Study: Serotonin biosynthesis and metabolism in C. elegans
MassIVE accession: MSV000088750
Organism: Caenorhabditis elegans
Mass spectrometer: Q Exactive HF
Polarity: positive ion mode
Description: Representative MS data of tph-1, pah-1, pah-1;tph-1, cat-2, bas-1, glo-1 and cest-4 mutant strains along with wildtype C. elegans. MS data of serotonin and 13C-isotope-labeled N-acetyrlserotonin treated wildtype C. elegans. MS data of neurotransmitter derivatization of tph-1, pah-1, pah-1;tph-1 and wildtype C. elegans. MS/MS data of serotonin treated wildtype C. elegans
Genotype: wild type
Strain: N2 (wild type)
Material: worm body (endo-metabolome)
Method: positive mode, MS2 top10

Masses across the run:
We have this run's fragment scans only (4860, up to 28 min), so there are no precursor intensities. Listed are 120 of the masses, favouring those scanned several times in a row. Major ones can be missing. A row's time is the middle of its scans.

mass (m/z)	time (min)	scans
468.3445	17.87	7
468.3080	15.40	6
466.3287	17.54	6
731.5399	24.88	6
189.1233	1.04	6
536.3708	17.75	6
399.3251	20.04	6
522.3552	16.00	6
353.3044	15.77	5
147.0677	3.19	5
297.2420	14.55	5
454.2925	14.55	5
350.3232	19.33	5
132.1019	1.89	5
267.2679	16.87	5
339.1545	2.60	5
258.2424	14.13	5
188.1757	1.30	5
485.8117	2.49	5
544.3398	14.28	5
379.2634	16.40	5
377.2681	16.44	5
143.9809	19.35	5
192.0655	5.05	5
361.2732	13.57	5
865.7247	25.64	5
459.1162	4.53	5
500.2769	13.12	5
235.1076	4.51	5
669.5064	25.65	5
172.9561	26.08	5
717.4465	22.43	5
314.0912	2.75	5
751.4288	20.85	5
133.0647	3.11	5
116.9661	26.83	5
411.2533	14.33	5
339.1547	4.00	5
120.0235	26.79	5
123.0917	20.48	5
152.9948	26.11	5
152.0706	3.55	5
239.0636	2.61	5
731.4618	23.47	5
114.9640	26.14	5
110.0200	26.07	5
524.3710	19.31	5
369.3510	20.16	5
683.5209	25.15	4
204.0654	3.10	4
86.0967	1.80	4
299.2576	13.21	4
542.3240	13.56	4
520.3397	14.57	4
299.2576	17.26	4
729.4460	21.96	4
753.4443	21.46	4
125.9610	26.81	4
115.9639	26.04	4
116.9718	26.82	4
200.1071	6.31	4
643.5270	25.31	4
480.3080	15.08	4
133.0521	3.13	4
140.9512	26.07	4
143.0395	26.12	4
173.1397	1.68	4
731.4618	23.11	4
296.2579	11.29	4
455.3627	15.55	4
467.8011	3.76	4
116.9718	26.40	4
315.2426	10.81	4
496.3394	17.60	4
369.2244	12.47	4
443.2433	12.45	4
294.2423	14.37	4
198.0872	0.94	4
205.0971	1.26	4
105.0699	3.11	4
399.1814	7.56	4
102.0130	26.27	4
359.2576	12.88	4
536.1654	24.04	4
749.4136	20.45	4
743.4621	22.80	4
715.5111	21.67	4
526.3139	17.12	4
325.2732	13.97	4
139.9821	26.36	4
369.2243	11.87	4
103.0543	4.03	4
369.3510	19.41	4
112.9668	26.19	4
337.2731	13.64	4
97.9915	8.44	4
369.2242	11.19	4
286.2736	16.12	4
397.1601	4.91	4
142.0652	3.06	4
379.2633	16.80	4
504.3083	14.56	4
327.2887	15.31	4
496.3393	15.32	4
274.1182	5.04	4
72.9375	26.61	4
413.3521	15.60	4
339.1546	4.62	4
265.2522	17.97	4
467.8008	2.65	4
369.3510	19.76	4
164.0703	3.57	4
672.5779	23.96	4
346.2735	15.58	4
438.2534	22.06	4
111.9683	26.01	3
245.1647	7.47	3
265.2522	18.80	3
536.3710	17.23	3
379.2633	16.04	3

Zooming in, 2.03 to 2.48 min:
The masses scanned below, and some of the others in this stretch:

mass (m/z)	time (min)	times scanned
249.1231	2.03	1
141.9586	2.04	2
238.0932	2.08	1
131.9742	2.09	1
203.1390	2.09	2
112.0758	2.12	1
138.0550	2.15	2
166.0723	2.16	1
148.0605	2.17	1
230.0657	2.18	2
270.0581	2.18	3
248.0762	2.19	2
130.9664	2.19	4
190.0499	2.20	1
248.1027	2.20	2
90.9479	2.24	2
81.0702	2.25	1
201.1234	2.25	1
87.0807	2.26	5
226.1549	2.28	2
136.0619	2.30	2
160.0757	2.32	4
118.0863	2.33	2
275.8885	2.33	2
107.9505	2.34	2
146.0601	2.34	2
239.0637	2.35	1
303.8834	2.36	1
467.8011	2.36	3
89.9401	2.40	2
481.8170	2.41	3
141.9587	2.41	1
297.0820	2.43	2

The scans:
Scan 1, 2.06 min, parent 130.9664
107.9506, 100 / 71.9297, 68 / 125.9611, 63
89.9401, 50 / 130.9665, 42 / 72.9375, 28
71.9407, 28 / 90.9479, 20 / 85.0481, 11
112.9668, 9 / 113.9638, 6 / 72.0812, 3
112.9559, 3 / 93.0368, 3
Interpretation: Reads as inorganic or metal-containing ion. (p = 0.80)

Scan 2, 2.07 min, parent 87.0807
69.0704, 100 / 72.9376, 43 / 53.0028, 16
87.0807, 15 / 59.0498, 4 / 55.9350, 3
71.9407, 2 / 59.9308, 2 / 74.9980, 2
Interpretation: C5H11O+; most likely C5H10O as [M+H]+. No structure assigned. (p = 0.97).
Candidates for C5H10O [M+H]+, with the chance of each:
Cyclopentanol, OC1CCCC1 18%
2-methyl-3-buten-2-ol, C=CC(C)(C)O 5%
not listed 77%

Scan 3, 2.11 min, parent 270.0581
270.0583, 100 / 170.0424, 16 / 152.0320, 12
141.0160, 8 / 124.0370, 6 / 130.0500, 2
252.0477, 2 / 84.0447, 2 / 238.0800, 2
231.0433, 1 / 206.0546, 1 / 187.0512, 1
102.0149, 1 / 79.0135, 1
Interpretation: Tentatively N(2)-Succinylglutamate, O=C(O)CCC(=O)NC(CCC(=O)O)C(=O)O (C9H13NO7, [M+Na]+). (p = 0.66).
Candidates for C9H13NO7 [M+Na]+, with the chance of each:
N(2)-Succinylglutamate, O=C(O)CCC(=O)NC(CCC(=O)O)C(=O)O 66%
not listed 34%

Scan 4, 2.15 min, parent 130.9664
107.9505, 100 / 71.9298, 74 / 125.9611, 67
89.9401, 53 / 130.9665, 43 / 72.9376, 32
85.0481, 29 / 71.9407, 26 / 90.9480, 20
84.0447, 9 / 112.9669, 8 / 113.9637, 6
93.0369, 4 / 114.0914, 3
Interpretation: Reads as inorganic or metal-containing ion. (p = 0.80)

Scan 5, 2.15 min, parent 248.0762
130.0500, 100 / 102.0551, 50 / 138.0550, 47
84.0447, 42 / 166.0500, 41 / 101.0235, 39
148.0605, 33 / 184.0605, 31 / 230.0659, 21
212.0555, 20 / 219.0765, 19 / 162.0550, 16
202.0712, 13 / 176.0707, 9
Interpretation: Comes out with scan 3, and together they fit one molecule, C9H13NO7, as [M+Na]+ there and [M+H]+ here. Tentatively N(2)-Succinylglutamate, O=C(O)CCC(=O)NC(CCC(=O)O)C(=O)O (C9H13NO7, [M+H]+). (p = 0.63). Class: Carboxylic acids and derivatives.
Candidates for C9H13NO7 [M+H]+, with the chance of each:
N(2)-Succinylglutamate, O=C(O)CCC(=O)NC(CCC(=O)O)C(=O)O 63%
not listed 37%

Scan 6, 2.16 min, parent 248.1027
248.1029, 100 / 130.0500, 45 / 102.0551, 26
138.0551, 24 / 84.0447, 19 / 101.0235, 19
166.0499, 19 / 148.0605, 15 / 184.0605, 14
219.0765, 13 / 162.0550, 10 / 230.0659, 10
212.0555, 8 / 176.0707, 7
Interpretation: C12H14N3O3+; most likely C12H13N3O3 as [M+H]+. No structure assigned. (p = 0.94)

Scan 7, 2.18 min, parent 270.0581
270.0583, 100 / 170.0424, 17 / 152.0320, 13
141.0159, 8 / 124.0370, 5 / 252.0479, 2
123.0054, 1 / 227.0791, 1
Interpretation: Tentatively N(2)-Succinylglutamate, O=C(O)CCC(=O)NC(CCC(=O)O)C(=O)O (C9H13NO7, [M+Na]+). (p = 0.68). Class: Carboxylic acids and derivatives.
Candidates for C9H13NO7 [M+Na]+, with the chance of each:
N(2)-Succinylglutamate, O=C(O)CCC(=O)NC(CCC(=O)O)C(=O)O 68%
not listed 32%

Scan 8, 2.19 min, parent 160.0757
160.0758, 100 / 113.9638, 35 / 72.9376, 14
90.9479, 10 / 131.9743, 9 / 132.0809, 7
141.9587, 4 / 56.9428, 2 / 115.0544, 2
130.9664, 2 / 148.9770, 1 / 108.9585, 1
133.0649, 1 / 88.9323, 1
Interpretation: Ion formula probably C10H10NO+. Possibly formed in the source.

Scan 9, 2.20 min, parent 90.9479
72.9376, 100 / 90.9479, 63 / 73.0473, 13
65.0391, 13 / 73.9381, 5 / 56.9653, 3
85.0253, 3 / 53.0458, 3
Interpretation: Losses from the precursor: H2O to 72.9376.

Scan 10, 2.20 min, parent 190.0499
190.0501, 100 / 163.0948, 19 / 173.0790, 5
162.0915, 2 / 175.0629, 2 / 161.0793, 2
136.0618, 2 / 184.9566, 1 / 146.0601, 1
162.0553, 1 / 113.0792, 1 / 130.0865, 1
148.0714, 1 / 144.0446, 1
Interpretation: Ion formula probably C10H8NO3+. The call may need more than this one scan.

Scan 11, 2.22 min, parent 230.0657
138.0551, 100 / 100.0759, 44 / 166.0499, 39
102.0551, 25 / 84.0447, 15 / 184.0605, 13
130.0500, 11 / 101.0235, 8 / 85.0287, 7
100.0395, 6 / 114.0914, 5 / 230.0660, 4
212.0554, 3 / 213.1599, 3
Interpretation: Ion formula C9H12NO6+; adduct and structure open. (p = 1.00)

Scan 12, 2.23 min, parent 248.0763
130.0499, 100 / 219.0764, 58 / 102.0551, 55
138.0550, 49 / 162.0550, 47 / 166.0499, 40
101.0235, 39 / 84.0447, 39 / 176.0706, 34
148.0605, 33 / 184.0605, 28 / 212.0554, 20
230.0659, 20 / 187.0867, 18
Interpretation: Appears at about the same time as scan 3, and the two masses fit one molecule, C9H13NO7, as [M+Na]+ there and [M+H]+ here. Tentatively N(2)-Succinylglutamate, O=C(O)CCC(=O)NC(CCC(=O)O)C(=O)O (C9H13NO7, [M+H]+). (p = 0.60).
Candidates for C9H13NO7 [M+H]+, with the chance of each:
N(2)-Succinylglutamate, O=C(O)CCC(=O)NC(CCC(=O)O)C(=O)O 60%
not listed 40%

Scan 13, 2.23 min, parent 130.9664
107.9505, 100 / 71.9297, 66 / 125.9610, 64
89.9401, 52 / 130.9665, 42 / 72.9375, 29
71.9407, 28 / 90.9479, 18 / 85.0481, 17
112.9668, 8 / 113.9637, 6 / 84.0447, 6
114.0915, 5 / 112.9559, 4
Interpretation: Reads as inorganic or metal-containing ion. (p = 0.80)

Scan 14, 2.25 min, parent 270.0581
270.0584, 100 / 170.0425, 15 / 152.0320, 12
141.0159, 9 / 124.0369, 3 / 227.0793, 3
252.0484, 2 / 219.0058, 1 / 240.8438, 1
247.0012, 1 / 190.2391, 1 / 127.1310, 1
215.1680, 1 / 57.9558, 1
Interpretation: Fragments: 170.0425 C5H9NNaO4+, 152.0320 C5H7NNaO3+, 141.0159 C4H6NaO4+, 124.0369 C4H7NNaO2+. Tentatively N(2)-Succinylglutamate, O=C(O)CCC(=O)NC(CCC(=O)O)C(=O)O (C9H13NO7, [M+Na]+). (p = 0.66).
Candidates for C9H13NO7 [M+Na]+, with the chance of each:
N(2)-Succinylglutamate, O=C(O)CCC(=O)NC(CCC(=O)O)C(=O)O 66%
not listed 34%

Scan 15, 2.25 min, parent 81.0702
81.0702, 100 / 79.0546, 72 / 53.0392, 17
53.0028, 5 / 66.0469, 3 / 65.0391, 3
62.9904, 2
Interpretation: Ion formula C6H9+; adduct and structure open.

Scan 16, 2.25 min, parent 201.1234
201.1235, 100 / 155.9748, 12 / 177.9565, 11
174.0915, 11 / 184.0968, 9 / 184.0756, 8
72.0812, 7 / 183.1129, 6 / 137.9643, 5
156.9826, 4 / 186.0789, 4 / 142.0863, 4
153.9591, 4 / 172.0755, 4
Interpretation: Losses from the precursor: NH3 to 184.0968, H2O to 183.1129, C5H7NO3 to 72.0812. Fragments with one fitting formula: 142.0863 C7H12NO2+, 72.0812 C4H10N+.

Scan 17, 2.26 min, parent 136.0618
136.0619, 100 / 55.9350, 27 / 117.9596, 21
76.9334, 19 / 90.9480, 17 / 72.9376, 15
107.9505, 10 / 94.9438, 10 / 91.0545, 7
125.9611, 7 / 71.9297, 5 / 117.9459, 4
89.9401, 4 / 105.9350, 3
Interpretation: Reads as inorganic or metal-containing ion. (p = 0.80)

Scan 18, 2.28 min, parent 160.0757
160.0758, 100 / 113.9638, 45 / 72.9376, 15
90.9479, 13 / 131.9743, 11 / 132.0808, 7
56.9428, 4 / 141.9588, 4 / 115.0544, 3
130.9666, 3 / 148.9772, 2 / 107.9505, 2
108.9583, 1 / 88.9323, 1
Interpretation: Ion formula probably C10H10NO+. Possibly formed in the source.

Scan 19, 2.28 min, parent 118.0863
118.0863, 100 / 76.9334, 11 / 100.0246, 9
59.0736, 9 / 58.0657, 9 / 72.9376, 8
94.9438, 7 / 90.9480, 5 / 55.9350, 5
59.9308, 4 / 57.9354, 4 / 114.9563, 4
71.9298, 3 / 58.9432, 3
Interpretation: Ion formula C5H12NO2+; adduct and structure open.

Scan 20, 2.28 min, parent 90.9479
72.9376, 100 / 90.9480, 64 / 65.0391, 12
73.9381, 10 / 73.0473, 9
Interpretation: Losses from the precursor: H2O to 72.9376.

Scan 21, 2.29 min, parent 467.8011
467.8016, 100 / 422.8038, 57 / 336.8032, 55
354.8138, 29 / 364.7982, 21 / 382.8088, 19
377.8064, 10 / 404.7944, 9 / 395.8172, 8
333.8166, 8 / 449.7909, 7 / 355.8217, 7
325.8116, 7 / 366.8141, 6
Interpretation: Reads as inorganic or metal-containing ion. (p = 0.80)

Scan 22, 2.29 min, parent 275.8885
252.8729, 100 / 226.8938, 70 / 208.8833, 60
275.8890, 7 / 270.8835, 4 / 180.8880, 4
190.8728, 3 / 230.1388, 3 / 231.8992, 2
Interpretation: Reads as inorganic or metal-containing ion. (p = 0.80)

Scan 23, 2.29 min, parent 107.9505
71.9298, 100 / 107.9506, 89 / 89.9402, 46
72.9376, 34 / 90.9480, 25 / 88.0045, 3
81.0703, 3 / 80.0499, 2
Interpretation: Reads as inorganic or metal-containing ion. (p = 0.80)

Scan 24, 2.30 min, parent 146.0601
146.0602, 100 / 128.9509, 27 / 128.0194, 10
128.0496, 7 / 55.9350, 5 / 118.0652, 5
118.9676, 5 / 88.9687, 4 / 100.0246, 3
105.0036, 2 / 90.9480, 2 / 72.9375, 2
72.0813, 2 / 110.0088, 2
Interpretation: Ion formula probably C9H8NO+.

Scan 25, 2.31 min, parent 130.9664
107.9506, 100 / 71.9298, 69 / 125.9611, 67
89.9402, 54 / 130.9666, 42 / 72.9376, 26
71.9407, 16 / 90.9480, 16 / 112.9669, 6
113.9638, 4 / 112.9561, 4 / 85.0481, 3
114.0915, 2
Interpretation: Reads as inorganic or metal-containing ion. (p = 0.80)

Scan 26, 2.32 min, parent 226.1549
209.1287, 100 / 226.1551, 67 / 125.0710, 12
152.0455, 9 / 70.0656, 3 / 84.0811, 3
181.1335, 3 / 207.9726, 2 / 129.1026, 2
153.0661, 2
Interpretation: Peaks explained: 209.1287 C11H17N2O2+, 125.0710 C6H9N2O+. C11H20N3O2+; most likely C11H19N3O2 as [M+H]+. No structure assigned. (p = 0.78) Class: Carboxylic acids and derivatives.

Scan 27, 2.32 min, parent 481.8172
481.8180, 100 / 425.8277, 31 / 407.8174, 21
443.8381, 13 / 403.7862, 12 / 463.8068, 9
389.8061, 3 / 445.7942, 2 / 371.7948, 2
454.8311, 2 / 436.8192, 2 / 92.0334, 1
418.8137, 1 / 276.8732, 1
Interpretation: Reads as inorganic or metal-containing ion. (p = 0.80)

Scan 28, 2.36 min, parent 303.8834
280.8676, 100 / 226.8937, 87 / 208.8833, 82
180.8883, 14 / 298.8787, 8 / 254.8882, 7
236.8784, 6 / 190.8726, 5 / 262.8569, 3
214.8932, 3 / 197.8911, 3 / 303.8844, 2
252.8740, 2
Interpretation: Reads as inorganic or metal-containing ion. (p = 0.80)

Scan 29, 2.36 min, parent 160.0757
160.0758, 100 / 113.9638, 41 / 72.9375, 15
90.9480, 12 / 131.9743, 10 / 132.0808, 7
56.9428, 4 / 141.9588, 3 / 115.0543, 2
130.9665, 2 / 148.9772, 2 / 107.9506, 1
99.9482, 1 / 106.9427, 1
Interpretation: Ion formula probably C10H10NO+. Possibly formed in the source.

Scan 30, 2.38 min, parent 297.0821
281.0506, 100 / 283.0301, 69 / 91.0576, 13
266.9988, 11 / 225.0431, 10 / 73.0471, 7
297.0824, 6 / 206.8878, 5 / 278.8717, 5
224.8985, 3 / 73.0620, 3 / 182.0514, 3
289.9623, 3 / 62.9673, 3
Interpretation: Likely iron adduct ion: FeC10H25O4S+. (p = 0.68)

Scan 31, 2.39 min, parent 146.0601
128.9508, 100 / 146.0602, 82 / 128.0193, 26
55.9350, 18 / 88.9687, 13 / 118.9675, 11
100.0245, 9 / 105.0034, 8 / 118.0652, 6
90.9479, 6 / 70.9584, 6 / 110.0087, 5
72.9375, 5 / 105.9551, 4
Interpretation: Ion formula probably C9H8NO+. Much of the strong signal is not assigned to this ion.

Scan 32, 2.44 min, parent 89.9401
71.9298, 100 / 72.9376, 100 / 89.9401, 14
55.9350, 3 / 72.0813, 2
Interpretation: Reads as inorganic or metal-containing ion. (p = 0.80)

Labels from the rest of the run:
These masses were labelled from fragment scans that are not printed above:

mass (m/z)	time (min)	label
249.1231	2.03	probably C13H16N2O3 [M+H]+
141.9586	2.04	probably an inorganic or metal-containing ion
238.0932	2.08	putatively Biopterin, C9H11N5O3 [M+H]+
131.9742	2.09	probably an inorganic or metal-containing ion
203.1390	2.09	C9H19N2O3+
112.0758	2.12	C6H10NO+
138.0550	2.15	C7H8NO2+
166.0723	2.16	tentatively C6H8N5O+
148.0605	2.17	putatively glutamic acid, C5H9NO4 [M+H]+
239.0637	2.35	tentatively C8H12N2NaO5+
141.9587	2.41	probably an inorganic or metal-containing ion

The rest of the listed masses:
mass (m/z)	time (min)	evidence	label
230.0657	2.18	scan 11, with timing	probably [M+H-H2O]+ of the molecule that gives 248.0762 (tentatively N(2)-Succinylglutamate)
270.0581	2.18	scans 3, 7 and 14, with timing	probably [M+Na]+ of the molecule that gives 248.0762 (tentatively N(2)-Succinylglutamate)
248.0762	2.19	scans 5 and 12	tentatively N(2)-Succinylglutamate, C9H13NO7 [M+H]+
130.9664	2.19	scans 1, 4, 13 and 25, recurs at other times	probably an inorganic or metal-containing ion (perhaps background, or a peak's tail)
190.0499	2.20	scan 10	tentatively C10H8NO3+
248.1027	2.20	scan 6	probably C12H13N3O3 [M+H]+
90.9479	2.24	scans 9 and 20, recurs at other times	not assigned (perhaps background, or a peak's tail)
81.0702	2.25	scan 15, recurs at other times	probably C6H9+ (perhaps background, or a peak's tail)
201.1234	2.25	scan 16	not assigned
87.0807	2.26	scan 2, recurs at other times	probably C5H10O [M+H]+ (perhaps background, or a peak's tail)
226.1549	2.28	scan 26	probably C11H19N3O2 [M+H]+
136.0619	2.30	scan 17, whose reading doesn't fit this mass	not assigned
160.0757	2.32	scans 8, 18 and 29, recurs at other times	tentatively C10H10NO+ (perhaps background, or a peak's tail)
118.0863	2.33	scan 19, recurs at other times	probably C5H12NO2+ (perhaps background, or a peak's tail)
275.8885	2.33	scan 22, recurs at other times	probably an inorganic or metal-containing ion (perhaps background, or a peak's tail)
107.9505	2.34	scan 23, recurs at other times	probably an inorganic or metal-containing ion (perhaps background, or a peak's tail)
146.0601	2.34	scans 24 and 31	tentatively C9H8NO+
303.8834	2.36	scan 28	probably an inorganic or metal-containing ion
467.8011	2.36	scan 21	probably an inorganic or metal-containing ion
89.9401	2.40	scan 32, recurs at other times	probably an inorganic or metal-containing ion (perhaps background, or a peak's tail)
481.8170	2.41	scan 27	probably an inorganic or metal-containing ion
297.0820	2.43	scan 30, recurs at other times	probably an iron adduct ion (perhaps background, or a peak's tail)

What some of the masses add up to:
- At 2.19 min, 3 masses probably come from one molecule, tentatively N(2)-Succinylglutamate (C9H13NO7): 248.0762 [M+H]+, 270.0581 [M+Na]+ and 230.0657 [M+H-H2O]+.